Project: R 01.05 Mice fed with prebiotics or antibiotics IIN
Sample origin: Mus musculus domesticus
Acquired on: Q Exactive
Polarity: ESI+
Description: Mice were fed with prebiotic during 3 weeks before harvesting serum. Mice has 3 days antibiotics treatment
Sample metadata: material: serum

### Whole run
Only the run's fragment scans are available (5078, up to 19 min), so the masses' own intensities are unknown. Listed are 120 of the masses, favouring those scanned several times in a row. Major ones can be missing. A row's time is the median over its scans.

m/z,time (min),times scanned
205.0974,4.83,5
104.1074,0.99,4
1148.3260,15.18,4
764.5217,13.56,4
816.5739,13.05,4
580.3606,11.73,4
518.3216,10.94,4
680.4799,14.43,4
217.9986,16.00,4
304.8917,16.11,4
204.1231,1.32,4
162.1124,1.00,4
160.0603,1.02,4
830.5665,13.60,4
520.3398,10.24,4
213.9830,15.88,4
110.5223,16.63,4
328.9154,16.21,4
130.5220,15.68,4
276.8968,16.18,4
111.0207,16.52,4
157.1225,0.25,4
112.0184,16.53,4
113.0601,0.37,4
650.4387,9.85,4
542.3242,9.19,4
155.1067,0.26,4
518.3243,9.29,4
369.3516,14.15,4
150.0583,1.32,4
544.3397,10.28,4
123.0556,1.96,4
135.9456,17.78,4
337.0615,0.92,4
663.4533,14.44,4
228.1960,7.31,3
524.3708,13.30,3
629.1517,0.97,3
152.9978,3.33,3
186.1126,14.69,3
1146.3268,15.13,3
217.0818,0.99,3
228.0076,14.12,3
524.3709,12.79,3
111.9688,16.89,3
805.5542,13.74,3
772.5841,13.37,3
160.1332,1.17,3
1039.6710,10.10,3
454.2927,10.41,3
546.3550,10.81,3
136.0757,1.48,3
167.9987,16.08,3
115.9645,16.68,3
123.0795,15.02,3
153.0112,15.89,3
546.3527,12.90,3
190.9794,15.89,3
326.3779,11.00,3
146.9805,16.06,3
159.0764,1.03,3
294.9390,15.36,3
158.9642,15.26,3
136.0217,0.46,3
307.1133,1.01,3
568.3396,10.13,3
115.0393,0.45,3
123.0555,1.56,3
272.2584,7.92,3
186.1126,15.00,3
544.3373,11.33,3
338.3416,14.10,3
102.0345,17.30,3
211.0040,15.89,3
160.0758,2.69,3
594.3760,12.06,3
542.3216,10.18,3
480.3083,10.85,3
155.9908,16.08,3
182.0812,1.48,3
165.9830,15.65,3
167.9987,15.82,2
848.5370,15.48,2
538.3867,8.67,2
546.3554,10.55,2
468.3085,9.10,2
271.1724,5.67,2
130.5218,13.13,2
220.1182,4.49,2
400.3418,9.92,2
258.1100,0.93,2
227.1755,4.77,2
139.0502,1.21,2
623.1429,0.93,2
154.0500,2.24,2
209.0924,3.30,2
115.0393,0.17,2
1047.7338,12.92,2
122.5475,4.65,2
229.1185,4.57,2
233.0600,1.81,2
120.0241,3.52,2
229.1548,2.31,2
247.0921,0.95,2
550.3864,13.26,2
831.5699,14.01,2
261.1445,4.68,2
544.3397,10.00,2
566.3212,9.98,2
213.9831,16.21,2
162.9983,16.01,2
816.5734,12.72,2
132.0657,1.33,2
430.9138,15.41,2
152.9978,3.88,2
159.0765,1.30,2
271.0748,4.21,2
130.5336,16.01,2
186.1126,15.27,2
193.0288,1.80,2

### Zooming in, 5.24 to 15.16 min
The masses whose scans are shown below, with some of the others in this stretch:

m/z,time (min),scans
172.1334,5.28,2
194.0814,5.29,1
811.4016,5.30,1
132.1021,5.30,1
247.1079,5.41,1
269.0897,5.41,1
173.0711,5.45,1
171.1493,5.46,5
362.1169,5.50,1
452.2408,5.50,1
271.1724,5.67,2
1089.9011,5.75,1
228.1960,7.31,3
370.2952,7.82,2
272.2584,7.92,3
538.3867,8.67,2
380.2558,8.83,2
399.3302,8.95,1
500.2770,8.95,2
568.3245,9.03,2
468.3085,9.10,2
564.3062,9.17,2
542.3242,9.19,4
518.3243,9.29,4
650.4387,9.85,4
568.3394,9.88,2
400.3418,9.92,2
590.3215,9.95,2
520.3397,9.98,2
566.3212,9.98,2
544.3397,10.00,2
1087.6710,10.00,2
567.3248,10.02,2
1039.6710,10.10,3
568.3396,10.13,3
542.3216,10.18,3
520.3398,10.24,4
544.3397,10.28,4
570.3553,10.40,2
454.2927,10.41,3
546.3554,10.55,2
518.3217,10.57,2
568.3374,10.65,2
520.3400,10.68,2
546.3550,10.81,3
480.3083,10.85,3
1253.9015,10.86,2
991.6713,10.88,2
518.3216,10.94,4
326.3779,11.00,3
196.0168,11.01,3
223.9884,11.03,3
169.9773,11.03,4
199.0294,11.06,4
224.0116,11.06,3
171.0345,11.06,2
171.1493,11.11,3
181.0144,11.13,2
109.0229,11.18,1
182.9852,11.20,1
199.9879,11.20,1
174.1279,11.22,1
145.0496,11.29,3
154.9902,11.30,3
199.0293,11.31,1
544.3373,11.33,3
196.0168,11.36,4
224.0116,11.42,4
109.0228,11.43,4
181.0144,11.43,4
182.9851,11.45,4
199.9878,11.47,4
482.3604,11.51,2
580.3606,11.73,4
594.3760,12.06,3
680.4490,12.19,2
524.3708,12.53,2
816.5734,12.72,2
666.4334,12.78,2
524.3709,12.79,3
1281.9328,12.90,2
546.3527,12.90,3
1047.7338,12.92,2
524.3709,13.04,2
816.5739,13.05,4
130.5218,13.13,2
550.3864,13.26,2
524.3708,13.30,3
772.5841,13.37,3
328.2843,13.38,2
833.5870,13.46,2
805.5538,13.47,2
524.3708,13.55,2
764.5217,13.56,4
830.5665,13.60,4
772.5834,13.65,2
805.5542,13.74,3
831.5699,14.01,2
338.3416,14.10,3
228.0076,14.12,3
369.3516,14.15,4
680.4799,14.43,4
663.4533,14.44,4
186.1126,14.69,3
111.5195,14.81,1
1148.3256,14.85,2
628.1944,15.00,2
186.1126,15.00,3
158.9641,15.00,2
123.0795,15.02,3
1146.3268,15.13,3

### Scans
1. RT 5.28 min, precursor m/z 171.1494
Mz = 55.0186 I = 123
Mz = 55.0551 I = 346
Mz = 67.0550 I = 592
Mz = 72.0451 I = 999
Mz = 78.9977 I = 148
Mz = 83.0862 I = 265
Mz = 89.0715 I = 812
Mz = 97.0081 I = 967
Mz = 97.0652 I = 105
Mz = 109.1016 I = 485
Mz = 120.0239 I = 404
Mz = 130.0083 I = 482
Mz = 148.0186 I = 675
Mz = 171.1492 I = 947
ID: C9H19N2O+; most likely C9H18N2O as [M+H]+. No structure assigned. Estimated probability 0.76.
Chance of each structure for C9H18N2O [M+H]+: 3-Cyclohexyl-1,1-dimethylurea, CN(C)C(=O)NC1CCCCC1 (0.42) | none of these (0.58)
Peaks: 55.0186 = C3H3O+ | 55.0551 = C4H7+ | 67.0550 = C5H7+ | 72.0451 = C3H6NO+ (C6H13N lost) | 83.0862 = C6H11+ (C3H8N2O lost) | 89.0715 = C3H9N2O+ (C6H10 lost) | 97.0652 = C6H9O+ (C3H10N2 lost) | 109.1016 = C8H13+ (CH6N2O lost) | 171.1492 = C9H19N2O+ precursor

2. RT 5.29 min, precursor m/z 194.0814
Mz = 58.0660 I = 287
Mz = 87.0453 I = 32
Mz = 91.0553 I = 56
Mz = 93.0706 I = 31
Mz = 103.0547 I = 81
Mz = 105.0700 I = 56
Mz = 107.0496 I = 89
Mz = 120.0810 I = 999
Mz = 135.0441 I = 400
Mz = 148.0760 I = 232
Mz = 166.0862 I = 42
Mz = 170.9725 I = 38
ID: Tentatively Phenylacetylglycine, O=C(O)CNC(=O)Cc1ccccc1 (C10H11NO3, [M+H]+). Estimated probability 0.62.
Chance of each structure for C10H11NO3 [M+H]+: Phenylacetylglycine, O=C(O)CNC(=O)Cc1ccccc1 (0.62) | N-Formyl-phenylalanine, O=CNC(Cc1ccccc1)C(=O)O (0.08) | none of these (0.30)
Peaks: 58.0660 = C3H8N+ | 91.0553 = C7H7+ | 103.0547 = C8H7+ (C2H5NO3 lost) | 105.0700 = C8H9+ (C2H3NO3 lost) | 107.0496 = C7H7O+ (C3H5NO2 lost) | 120.0810 = C8H10N+ (C2H2O3 lost) | 135.0441 = C8H7O2+ (C2H5NO lost) | 148.0760 = C9H10NO+ (CH2O2 lost) | 166.0862 = C9H12NO2+ (CO lost)

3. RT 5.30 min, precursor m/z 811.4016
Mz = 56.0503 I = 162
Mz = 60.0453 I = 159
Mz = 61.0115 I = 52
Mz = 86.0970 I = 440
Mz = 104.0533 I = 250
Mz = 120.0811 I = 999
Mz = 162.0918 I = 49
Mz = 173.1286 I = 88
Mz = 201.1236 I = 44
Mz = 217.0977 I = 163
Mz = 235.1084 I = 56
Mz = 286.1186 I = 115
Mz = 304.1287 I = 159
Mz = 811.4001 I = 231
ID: Tentative composition C36H59N8O11S+. Estimated probability 0.65.
Peaks: 56.0503 = C3H6N+ | 60.0453 = C2H6NO+ | 61.0115 = C2H5S+ | 86.0970 = C5H12N+ | 104.0533 = C4H10NS+ | 120.0811 = C8H10N+ | 162.0918 = C10H12NO+ | 173.1286 = C8H17N2O2+ | 201.1236 = C9H17N2O3+ | 217.0977 = C12H13N2O2+ | 235.1084 = C12H15N2O3+ | 286.1186 = C7H20N5O5S+ | 811.4001 = C36H59N8O11S+ precursor

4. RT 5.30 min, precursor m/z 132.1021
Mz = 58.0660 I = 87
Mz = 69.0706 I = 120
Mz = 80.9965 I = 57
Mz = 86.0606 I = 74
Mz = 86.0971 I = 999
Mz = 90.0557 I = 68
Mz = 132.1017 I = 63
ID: Tentatively Isoleucine, CCC(C)C(N)C(=O)O or a related isomer (C6H13NO2, [M+H]+). Estimated probability 0.52. Likely class: Carboxylic acids and derivatives.
Chance of each structure for C6H13NO2 [M+H]+: Isoleucine, CCC(C)C(N)C(=O)O (0.26) | Leucine, CC(C)CC(N)C(=O)O (0.09) | Norleucine, CCCCC(N)C(=O)O (0.03) | none of these (0.62)
Peaks: 58.0660 = C3H8N+ (C3H6O2 lost) | 69.0706 = C5H9+ (CH5NO2 lost) | 86.0606 = C4H8NO+ (C2H6O lost) | 86.0971 = C5H12N+ (CH2O2 lost) | 90.0557 = C3H8NO2+ (C3H6 lost) | 132.1017 = C6H14NO2+ precursor

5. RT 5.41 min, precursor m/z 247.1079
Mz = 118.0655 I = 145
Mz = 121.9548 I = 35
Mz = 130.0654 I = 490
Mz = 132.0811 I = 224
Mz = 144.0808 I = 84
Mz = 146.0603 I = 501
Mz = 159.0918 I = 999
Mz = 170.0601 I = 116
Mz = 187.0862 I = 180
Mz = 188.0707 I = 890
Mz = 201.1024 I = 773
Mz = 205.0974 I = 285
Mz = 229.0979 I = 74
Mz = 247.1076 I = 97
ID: [M+H]+, C13H14N2O3, CC(=O)NC(Cc1c[nH]c2ccccc12)C(=O)O, N-Acetyltryptophan [level 2] Stereochemistry is not determined. Belongs to Organic acids and derivatives > Carboxylic acids and derivatives.
Peaks: 118.0655 = C8H8N+ from *c1c[nH]c2ccccc12 | 130.0654 = C9H8N+ indolylmethyl (quinolinium) | 132.0811 = C9H10N+ from *Cc1c[nH]c2ccccc12 | 144.0808 = C10H10N+ | 146.0603 = C9H8NO+ | 159.0918 = C10H11N2+ tryptophan immonium | 170.0601 = C11H8NO+ (C2H7NO2 lost) | 188.0707 = C11H10NO2+ from *C(Cc1c[nH]c2ccccc12)C(=O)O | 201.1024 = C12H13N2O+ (CH2O2 lost) | 205.0974 = C11H13N2O2+ (C2H2O lost) | 229.0979 = C13H13N2O2+ (H2O lost) | 247.1076 = C13H15N2O3+ precursor

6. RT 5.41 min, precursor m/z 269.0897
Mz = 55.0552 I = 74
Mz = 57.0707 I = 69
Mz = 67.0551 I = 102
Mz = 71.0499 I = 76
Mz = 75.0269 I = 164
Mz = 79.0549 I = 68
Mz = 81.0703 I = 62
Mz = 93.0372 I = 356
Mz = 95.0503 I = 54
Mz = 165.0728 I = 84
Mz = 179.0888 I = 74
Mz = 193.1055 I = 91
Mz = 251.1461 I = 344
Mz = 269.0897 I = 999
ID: Comes out with scan 5, and together they fit one molecule, C13H14N2O3, as [M+H]+ there and [M+Na]+ here. The ion is then C13H14N2NaO3+.

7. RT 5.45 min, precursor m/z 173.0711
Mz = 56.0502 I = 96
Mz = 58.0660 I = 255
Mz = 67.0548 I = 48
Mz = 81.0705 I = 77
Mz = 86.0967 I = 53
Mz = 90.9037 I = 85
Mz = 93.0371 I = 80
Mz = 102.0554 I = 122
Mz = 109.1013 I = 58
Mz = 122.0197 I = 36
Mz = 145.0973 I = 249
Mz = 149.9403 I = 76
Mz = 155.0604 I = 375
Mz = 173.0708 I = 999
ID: Tentative composition C10H9N2O+. This spectrum alone may not be enough to confirm it.

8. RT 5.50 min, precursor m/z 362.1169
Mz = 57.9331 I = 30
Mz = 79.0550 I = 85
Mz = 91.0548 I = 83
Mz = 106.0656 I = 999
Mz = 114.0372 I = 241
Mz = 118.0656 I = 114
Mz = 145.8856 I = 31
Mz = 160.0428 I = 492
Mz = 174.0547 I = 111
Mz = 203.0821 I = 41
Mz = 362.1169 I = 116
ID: [M+H]+ of C17H19N3O4S, probably Metampicillin, C=NC(C(O)=NC1C(=O)N2C1SC(C)(C)C2C(=O)O)c1ccccc1. Estimated probability 0.86. Likely class: Peptidomimetics.
Chance of each structure for C17H19N3O4S [M+H]+: Metampicillin, C=NC(C(O)=NC1C(=O)N2C1SC(C)(C)C2C(=O)O)c1ccccc1 (0.86) | none of these (0.14)
Peaks: 79.0550 = C6H7+ from *c1ccccc1 | 91.0548 = C7H7+ benzyl/tropylium | 106.0656 = C7H8N+ | 114.0372 = C5H8NS+ | 118.0656 = C8H8N+ from *C(N=C)c1ccccc1 | 160.0428 = C6H10NO2S+ | 203.0821 = C11H11N2O2+ | 362.1169 = C17H20N3O4S+ precursor

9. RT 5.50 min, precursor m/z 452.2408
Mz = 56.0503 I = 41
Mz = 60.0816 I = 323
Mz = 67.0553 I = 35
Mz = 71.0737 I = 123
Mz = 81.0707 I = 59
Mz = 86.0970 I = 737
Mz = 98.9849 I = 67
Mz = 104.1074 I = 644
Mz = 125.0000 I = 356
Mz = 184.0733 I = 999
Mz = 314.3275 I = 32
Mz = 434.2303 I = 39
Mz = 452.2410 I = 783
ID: C20H39NO8P+; most likely C20H38NO8P as [M+H]+. No structure assigned. Estimated probability 0.85. Likely class: Glycerophospholipids.
Peaks: 56.0503 = C3H6N+ | 60.0816 = C3H10N+ | 81.0707 = C6H9+ | 86.0970 = C5H12N+ | 98.9849 = H4O4P+ | 104.1074 = C5H14NO+ | 125.0000 = C2H6O4P+ | 184.0733 = C5H15NO4P+ | 452.2410 = C20H39NO8P+ precursor

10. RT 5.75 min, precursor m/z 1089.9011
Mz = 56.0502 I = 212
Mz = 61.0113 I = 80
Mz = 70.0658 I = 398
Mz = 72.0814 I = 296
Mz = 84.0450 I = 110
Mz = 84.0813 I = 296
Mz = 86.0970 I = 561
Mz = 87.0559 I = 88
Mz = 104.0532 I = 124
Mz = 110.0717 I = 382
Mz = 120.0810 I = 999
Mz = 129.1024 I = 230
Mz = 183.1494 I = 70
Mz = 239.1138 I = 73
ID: By mass alone: 120.0810 C8H10N+, 110.0717 C5H8N3+, 87.0559 C3H7N2O+, 86.0970 C5H12N+, 84.0813 C5H10N+, 84.0450 C4H6NO+, 72.0814 C4H10N+, 70.0658 C4H8N+, 56.0502 C3H6N+. Formula: undetermined. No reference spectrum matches.

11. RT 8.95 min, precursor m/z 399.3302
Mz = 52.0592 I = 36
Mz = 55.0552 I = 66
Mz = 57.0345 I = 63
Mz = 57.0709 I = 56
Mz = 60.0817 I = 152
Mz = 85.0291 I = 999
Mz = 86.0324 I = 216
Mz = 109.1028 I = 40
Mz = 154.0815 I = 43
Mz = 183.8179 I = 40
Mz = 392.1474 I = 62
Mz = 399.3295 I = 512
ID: Composition C23H44NO4+; not identified further. Estimated probability 0.92. Likely class: Fatty Acyls. What was isolated is the M+1 isotope of that ion.

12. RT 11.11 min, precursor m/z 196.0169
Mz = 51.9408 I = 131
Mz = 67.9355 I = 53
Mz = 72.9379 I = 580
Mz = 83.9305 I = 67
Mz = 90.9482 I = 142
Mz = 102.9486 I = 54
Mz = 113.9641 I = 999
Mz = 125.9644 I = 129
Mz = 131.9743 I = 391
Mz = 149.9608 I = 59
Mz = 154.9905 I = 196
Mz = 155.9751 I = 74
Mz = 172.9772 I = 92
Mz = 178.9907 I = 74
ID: Reads as inorganic or metal-containing ion. Estimated probability 0.80.

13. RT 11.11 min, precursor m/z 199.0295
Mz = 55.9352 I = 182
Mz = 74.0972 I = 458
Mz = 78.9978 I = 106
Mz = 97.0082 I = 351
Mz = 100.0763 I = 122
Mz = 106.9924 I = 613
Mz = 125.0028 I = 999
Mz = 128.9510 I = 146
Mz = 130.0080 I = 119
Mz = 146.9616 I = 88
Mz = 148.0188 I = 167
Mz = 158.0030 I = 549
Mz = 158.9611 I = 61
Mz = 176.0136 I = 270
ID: Formula: undetermined. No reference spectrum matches.

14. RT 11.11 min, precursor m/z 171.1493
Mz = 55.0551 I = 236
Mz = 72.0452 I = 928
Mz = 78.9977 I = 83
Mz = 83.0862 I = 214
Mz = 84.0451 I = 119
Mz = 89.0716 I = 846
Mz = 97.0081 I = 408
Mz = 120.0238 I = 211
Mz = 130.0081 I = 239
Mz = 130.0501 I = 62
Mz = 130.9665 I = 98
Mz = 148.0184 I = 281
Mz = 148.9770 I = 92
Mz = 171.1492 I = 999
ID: C9H19N2O+; most likely C9H18N2O as [M+H]+. No structure assigned. Estimated probability 0.79.
Chance of each structure for C9H18N2O [M+H]+: 3-Cyclohexyl-1,1-dimethylurea, CN(C)C(=O)NC1CCCCC1 (0.43) | none of these (0.57)
Peaks: 55.0551 = C4H7+ | 72.0452 = C3H6NO+ (C6H13N lost) | 83.0862 = C6H11+ (C3H8N2O lost) | 84.0451 = C4H6NO+ (C5H13N lost) | 89.0716 = C3H9N2O+ (C6H10 lost) | 171.1492 = C9H19N2O+ precursor

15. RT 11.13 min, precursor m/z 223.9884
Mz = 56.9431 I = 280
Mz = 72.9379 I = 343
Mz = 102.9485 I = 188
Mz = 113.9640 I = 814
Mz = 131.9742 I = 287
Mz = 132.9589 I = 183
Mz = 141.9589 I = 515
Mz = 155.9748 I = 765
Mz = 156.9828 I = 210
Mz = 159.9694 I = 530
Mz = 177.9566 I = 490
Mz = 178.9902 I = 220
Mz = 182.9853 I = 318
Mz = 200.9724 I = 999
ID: Reads as inorganic or metal-containing ion. Estimated probability 0.80.

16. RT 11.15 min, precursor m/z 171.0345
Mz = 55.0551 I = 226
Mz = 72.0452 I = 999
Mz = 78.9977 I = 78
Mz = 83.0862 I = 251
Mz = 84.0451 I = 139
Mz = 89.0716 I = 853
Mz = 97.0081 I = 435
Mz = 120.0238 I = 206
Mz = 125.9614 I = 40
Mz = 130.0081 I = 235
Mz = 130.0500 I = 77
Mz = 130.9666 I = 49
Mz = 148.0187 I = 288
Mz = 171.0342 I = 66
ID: By mass alone: 84.0451 C4H6NO+, 55.0551 C4H7+. Formula: undetermined. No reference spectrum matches.

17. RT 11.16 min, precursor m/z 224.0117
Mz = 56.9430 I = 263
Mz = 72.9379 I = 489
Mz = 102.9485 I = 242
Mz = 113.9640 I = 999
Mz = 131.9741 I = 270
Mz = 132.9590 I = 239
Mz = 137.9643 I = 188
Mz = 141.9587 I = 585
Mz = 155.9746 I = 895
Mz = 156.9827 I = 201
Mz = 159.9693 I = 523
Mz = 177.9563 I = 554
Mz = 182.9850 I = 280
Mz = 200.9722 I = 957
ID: Reads as inorganic or metal-containing ion. Estimated probability 0.80.

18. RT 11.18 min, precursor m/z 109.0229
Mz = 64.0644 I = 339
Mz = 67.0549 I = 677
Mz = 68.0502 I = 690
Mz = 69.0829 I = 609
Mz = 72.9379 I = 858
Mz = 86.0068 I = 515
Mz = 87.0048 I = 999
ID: Reads as inorganic or metal-containing ion. A better scan would help confirm this. Estimated probability 0.78.

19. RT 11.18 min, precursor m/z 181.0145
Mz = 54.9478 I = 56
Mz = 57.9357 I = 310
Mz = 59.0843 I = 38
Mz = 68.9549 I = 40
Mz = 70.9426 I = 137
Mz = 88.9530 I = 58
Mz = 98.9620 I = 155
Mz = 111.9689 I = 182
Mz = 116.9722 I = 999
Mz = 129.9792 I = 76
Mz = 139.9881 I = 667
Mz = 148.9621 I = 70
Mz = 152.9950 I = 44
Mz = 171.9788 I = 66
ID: Reads as inorganic or metal-containing ion. Estimated probability 0.80.

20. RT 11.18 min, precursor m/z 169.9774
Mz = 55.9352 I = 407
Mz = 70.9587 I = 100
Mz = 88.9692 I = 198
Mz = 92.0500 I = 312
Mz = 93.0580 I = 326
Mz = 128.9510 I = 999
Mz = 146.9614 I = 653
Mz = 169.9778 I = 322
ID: Reads as inorganic or metal-containing ion. Estimated probability 0.80.

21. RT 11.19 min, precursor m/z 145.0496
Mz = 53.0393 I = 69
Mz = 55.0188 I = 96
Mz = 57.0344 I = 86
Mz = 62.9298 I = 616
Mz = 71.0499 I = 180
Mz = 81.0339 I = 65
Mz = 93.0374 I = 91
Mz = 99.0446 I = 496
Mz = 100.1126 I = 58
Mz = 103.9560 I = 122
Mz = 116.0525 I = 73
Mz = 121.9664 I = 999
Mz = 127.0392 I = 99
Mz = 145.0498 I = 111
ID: Composition C6H9O4+; not identified further. Much of the strong signal is not assigned to this ion.

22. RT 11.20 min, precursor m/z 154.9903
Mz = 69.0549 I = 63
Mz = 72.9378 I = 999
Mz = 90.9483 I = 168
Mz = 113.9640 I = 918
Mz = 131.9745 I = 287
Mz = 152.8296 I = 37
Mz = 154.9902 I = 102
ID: Reads as inorganic or metal-containing ion. Estimated probability 0.80.

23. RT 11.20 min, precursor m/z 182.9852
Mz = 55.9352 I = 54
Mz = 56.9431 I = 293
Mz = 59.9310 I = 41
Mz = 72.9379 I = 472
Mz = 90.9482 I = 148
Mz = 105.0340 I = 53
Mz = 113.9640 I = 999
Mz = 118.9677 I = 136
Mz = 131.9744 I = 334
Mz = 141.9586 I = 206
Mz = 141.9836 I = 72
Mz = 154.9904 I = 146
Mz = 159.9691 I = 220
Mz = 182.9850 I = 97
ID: Reads as inorganic or metal-containing ion. Estimated probability 0.80.

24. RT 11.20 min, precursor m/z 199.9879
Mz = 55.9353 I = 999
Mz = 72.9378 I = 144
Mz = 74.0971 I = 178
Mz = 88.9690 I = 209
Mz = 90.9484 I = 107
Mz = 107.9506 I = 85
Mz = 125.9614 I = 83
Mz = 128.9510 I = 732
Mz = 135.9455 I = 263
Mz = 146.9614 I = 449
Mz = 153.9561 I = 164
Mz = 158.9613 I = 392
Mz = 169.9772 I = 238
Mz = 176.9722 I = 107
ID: Reads as inorganic or metal-containing ion. Estimated probability 0.80.

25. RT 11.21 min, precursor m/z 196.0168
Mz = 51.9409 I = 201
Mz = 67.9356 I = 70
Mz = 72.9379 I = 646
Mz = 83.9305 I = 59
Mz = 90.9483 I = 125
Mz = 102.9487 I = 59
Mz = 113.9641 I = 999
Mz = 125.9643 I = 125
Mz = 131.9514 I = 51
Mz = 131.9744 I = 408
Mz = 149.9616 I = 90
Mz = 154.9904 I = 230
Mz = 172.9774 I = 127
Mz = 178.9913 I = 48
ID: Reads as inorganic or metal-containing ion. Estimated probability 0.80.

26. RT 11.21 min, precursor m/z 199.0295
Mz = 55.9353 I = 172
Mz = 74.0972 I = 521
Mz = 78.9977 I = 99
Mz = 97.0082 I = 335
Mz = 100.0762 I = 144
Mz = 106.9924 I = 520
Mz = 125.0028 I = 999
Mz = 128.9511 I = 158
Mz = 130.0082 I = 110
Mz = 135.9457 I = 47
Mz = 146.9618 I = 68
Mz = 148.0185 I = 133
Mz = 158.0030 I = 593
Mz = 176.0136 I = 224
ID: Formula: undetermined. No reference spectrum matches.

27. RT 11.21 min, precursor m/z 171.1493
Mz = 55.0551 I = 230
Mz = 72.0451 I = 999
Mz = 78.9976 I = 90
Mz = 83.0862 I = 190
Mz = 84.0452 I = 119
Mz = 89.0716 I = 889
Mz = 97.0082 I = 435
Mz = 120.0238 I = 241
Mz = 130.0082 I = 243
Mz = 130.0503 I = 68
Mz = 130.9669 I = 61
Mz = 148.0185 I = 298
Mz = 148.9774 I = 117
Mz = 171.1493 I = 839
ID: C9H19N2O+; most likely C9H18N2O as [M+H]+. No structure assigned. Estimated probability 0.79.
Chance of each structure for C9H18N2O [M+H]+: 3-Cyclohexyl-1,1-dimethylurea, CN(C)C(=O)NC1CCCCC1 (0.43) | none of these (0.57)
Peaks: 55.0551 = C4H7+ | 72.0451 = C3H6NO+ (C6H13N lost) | 83.0862 = C6H11+ (C3H8N2O lost) | 84.0452 = C4H6NO+ (C5H13N lost) | 89.0716 = C3H9N2O+ (C6H10 lost) | 171.1493 = C9H19N2O+ precursor

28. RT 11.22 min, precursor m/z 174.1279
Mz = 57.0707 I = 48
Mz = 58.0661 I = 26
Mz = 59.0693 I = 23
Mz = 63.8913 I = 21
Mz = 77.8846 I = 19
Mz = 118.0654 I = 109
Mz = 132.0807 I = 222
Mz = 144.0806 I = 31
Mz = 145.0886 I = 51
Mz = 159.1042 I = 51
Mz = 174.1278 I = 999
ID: [M+H]+ of C12H15N, probably 2,2,4-Trimethyl-1,2-dihydroquinoline, CC1=CC(C)(C)Nc2ccccc21. Estimated probability 0.81.
Chance of each structure for C12H15N [M+H]+: 2,2,4-Trimethyl-1,2-dihydroquinoline, CC1=CC(C)(C)Nc2ccccc21 (0.81) | none of these (0.19)
Peaks: 57.0707 = C4H9+ | 58.0661 = C3H8N+ | 118.0654 = C8H8N+ (C4H8 lost) | 132.0807 = C9H10N+ (C3H6 lost) | 144.0806 = C10H10N+ (C2H6 lost) | 145.0886 = C10H11N+• | 159.1042 = C11H13N+• | 174.1278 = C12H16N+ precursor

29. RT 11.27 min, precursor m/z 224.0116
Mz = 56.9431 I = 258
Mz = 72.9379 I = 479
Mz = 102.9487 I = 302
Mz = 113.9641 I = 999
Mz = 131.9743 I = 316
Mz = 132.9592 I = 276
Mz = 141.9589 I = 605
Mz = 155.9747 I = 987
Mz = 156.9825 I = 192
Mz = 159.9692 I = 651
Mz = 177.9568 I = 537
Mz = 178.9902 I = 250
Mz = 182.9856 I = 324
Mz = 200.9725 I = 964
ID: Reads as inorganic or metal-containing ion. Estimated probability 0.80.

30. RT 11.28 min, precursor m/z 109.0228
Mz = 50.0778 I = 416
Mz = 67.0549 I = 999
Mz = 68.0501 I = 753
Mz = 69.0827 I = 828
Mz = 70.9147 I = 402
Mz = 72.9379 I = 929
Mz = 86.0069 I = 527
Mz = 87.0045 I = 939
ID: Reads as inorganic or metal-containing ion. A better scan would help confirm this. Estimated probability 0.78.

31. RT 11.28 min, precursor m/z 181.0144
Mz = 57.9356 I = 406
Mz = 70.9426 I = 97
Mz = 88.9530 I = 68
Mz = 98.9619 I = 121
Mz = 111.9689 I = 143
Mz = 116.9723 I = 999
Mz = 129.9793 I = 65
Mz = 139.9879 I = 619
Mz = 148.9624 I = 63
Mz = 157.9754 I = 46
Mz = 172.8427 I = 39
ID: Reads as inorganic or metal-containing ion. Estimated probability 0.80.

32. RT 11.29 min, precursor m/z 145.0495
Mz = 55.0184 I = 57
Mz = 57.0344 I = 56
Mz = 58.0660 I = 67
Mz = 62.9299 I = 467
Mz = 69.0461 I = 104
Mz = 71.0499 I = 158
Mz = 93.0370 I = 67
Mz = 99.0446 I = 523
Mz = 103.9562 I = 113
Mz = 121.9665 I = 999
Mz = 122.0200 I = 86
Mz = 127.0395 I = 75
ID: Composition C6H9O4+; not identified further. Much of the strong signal is not assigned to this ion.

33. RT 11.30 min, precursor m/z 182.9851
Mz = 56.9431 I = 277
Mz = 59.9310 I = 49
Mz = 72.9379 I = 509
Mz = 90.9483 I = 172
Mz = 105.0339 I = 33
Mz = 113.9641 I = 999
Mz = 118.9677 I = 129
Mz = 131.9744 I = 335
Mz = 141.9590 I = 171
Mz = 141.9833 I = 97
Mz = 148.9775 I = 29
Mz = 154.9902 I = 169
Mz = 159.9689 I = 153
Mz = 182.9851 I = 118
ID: Reads as inorganic or metal-containing ion. Estimated probability 0.80.

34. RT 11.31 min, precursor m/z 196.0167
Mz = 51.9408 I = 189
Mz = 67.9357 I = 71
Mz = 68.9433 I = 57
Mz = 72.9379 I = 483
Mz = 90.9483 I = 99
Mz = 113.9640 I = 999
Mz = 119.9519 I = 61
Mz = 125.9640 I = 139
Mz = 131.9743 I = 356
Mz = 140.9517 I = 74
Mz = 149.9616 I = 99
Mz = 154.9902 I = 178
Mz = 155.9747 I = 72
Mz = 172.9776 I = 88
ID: Reads as inorganic or metal-containing ion. Estimated probability 0.80.

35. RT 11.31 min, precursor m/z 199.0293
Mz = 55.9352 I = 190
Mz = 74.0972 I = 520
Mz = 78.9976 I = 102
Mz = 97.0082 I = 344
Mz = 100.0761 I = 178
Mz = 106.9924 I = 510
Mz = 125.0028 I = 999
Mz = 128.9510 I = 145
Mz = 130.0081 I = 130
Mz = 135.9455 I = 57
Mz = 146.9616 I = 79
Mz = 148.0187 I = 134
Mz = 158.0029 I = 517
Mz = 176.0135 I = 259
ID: Formula: undetermined. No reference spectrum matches.

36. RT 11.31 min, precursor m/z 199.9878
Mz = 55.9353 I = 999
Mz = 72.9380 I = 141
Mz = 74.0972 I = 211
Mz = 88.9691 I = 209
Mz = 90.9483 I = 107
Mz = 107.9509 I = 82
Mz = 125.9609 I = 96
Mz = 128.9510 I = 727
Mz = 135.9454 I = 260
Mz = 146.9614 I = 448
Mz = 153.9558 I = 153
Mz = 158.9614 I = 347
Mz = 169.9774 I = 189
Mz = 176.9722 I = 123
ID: Reads as inorganic or metal-containing ion. Estimated probability 0.80.

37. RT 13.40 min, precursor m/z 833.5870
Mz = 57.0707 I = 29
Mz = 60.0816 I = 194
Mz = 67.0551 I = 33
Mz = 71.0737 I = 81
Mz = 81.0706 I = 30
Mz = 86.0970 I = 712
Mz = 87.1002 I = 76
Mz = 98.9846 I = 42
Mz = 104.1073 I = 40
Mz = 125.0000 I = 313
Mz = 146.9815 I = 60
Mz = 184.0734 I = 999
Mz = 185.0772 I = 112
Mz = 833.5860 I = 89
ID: Probably PC 40:7, C48H82NO8P, as [M+H]+. What was isolated is the M+1 isotope of that ion. Estimated probability 0.84.

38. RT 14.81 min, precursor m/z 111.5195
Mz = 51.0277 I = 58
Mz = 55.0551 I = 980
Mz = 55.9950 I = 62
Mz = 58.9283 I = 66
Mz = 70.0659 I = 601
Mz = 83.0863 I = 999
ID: Formula: undetermined. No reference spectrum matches.

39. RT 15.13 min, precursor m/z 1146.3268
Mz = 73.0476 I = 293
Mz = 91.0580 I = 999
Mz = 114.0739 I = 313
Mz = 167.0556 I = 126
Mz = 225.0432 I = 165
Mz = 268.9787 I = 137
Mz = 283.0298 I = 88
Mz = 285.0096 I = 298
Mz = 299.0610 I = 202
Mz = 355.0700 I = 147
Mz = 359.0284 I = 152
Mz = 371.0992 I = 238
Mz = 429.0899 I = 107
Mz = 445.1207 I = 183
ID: Reads as siloxane background ion. Estimated probability 0.95.

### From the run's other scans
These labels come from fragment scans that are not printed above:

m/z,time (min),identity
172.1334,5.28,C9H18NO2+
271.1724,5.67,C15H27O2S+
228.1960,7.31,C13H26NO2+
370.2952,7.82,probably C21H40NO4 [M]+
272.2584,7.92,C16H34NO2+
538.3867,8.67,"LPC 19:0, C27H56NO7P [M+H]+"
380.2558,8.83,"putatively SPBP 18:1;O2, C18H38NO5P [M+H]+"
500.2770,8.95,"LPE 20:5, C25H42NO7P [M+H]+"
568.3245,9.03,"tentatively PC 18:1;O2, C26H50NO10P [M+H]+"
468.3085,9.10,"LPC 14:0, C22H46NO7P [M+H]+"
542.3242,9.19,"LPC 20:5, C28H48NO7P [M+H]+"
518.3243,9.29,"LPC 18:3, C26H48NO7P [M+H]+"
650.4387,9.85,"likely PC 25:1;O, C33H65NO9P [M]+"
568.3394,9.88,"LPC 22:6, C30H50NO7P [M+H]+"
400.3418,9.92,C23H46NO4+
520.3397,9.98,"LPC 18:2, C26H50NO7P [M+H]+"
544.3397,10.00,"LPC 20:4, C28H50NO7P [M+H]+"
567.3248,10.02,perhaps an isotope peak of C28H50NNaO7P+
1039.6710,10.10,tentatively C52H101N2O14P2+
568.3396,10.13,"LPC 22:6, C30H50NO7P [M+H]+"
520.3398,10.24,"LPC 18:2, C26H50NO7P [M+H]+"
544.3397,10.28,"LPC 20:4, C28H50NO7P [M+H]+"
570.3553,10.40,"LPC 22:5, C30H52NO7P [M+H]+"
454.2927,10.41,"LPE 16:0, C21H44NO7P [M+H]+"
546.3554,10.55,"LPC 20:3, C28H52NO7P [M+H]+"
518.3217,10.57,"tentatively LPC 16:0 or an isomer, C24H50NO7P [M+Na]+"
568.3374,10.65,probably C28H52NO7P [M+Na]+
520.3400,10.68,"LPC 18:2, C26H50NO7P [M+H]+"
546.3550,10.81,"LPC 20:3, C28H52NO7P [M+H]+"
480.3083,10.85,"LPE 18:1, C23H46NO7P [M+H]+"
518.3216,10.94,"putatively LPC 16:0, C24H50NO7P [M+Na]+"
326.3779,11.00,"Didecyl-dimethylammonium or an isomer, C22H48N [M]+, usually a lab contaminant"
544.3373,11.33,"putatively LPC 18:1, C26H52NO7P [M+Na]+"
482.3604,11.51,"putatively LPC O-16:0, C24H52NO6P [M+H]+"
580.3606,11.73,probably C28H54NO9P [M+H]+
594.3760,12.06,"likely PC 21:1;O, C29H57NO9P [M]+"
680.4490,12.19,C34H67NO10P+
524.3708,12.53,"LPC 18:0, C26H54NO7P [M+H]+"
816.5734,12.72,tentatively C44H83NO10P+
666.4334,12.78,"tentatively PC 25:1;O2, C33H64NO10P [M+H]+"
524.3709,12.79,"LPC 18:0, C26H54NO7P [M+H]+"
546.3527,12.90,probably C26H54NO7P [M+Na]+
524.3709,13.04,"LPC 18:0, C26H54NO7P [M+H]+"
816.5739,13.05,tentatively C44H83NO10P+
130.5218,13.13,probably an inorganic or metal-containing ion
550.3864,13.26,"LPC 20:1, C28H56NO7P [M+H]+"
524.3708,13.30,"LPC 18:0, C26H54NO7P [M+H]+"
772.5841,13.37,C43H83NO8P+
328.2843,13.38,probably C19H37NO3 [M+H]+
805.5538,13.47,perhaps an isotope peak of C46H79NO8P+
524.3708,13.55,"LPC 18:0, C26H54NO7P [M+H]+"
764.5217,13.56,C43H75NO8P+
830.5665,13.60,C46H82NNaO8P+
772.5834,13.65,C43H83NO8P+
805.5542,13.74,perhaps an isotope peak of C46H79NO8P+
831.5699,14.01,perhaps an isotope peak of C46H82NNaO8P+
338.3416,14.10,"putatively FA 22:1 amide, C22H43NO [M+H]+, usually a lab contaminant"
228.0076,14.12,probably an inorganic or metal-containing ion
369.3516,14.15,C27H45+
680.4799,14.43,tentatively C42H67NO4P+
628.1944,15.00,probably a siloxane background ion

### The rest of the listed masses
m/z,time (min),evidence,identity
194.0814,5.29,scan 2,"tentatively Phenylacetylglycine, C10H11NO3 [M+H]+"
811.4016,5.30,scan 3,tentatively C36H59N8O11S+
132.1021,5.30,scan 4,"tentatively Isoleucine or an isomer, C6H13NO2 [M+H]+"
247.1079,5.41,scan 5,"putatively N-Acetyltryptophan, C13H14N2O3 [M+H]+"
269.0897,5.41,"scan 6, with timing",probably [M+Na]+ of the molecule that gives 247.1079 (putatively N-Acetyltryptophan)
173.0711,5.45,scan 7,tentatively C10H9N2O+
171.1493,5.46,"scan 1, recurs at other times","probably C9H18N2O [M+H]+ (perhaps background, or a peak's tail)"
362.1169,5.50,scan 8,"likely Metampicillin, C17H19N3O4S [M+H]+"
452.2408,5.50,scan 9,probably C20H38NO8P [M+H]+
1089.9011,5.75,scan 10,unlabelled
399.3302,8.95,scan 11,perhaps an isotope peak of C23H44NO4+
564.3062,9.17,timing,probably [M+Na]+ of the molecule that gives 542.3242 (LPC 20:5)
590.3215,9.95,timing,probably [M+Na]+ of the molecule that gives 568.3394 (LPC 22:6)
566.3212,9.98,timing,probably [M+Na]+ of the molecule that gives 544.3397 (LPC 20:4)
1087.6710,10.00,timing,probably [2M+H]+ of the molecule that gives 544.3397 (LPC 20:4)
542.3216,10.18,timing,probably [M+Na]+ of the molecule that gives 520.3398 (LPC 18:2)
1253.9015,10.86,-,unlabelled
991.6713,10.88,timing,probably [2M+H]+ of the molecule that gives 518.3216 (putatively LPC 16:0)
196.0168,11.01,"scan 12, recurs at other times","probably an inorganic or metal-containing ion (perhaps background, or a peak's tail)"
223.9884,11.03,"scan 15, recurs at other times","probably an inorganic or metal-containing ion (perhaps background, or a peak's tail)"
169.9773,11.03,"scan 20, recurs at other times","probably an inorganic or metal-containing ion (perhaps background, or a peak's tail)"
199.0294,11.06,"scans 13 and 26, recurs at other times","unlabelled (perhaps background, or a peak's tail)"
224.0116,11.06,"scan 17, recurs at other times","probably an inorganic or metal-containing ion (perhaps background, or a peak's tail)"
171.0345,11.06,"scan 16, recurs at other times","unlabelled (perhaps background, or a peak's tail)"
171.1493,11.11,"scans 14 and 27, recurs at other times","probably C9H18N2O [M+H]+ (perhaps background, or a peak's tail)"
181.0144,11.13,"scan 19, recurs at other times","probably an inorganic or metal-containing ion (perhaps background, or a peak's tail)"
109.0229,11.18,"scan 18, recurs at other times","probably an inorganic or metal-containing ion (perhaps background, or a peak's tail)"
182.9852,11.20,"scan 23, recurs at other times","probably an inorganic or metal-containing ion (perhaps background, or a peak's tail)"
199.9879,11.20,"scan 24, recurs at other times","probably an inorganic or metal-containing ion (perhaps background, or a peak's tail)"
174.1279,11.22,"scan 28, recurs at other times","likely 2,2,4-Trimethyl-1,2-dihydroquinoline, C12H15N [M+H]+, usually a lab contaminant (perhaps background, or a peak's tail)"
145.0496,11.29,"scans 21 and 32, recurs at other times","probably C6H9O4+ (the spectrum may be mixed) (perhaps background, or a peak's tail)"
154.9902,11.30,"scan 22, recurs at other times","probably an inorganic or metal-containing ion (perhaps background, or a peak's tail)"
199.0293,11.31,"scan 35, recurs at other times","unlabelled (perhaps background, or a peak's tail)"
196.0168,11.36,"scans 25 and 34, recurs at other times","probably an inorganic or metal-containing ion (perhaps background, or a peak's tail)"
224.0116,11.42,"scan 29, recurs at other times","probably an inorganic or metal-containing ion (perhaps background, or a peak's tail)"
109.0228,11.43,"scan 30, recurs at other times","probably an inorganic or metal-containing ion (perhaps background, or a peak's tail)"
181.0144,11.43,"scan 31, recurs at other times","probably an inorganic or metal-containing ion (perhaps background, or a peak's tail)"
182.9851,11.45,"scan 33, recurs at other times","probably an inorganic or metal-containing ion (perhaps background, or a peak's tail)"
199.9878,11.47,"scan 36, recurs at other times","probably an inorganic or metal-containing ion (perhaps background, or a peak's tail)"
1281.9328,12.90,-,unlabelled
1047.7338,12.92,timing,probably [2M+H]+ of the molecule that gives 546.3527 (C26H54NO7P)
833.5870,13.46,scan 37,perhaps an isotope peak of C48H83NO8P+
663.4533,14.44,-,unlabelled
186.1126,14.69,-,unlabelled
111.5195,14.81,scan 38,unlabelled
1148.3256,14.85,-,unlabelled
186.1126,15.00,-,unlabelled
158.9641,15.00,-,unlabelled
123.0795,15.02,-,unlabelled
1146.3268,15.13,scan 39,probably a siloxane background ion

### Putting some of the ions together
- At 5.41 min, 2 masses probably come from one molecule, putatively N-Acetyltryptophan (C13H14N2O3): 247.1079 [M+H]+ and 269.0897 [M+Na]+.
- At 9.19 min, 2 masses probably come from one molecule, LPC 20:5 (C28H48NO7P): 542.3242 [M+H]+ and 564.3062 [M+Na]+.
- At 9.88 min, 2 masses probably come from one molecule, LPC 22:6 (C30H50NO7P): 568.3394 [M+H]+ and 590.3215 [M+Na]+.
- At 10.00 min, 3 masses probably come from one molecule, LPC 20:4 (C28H50NO7P): 544.3397 [M+H]+, 566.3212 [M+Na]+ and 1087.6710 [2M+H]+.
- At 10.24 min, 2 masses probably come from one molecule, LPC 18:2 (C26H50NO7P): 520.3398 [M+H]+ and 542.3216 [M+Na]+.
- At 10.94 min, 2 masses probably come from one molecule, putatively LPC 16:0 (C24H50NO7P): 518.3216 [M+Na]+ and 991.6713 [2M+H]+.
- At 12.90 min, 2 masses probably come from one molecule, C26H54NO7P: 546.3527 [M+Na]+ and 1047.7338 [2M+H]+.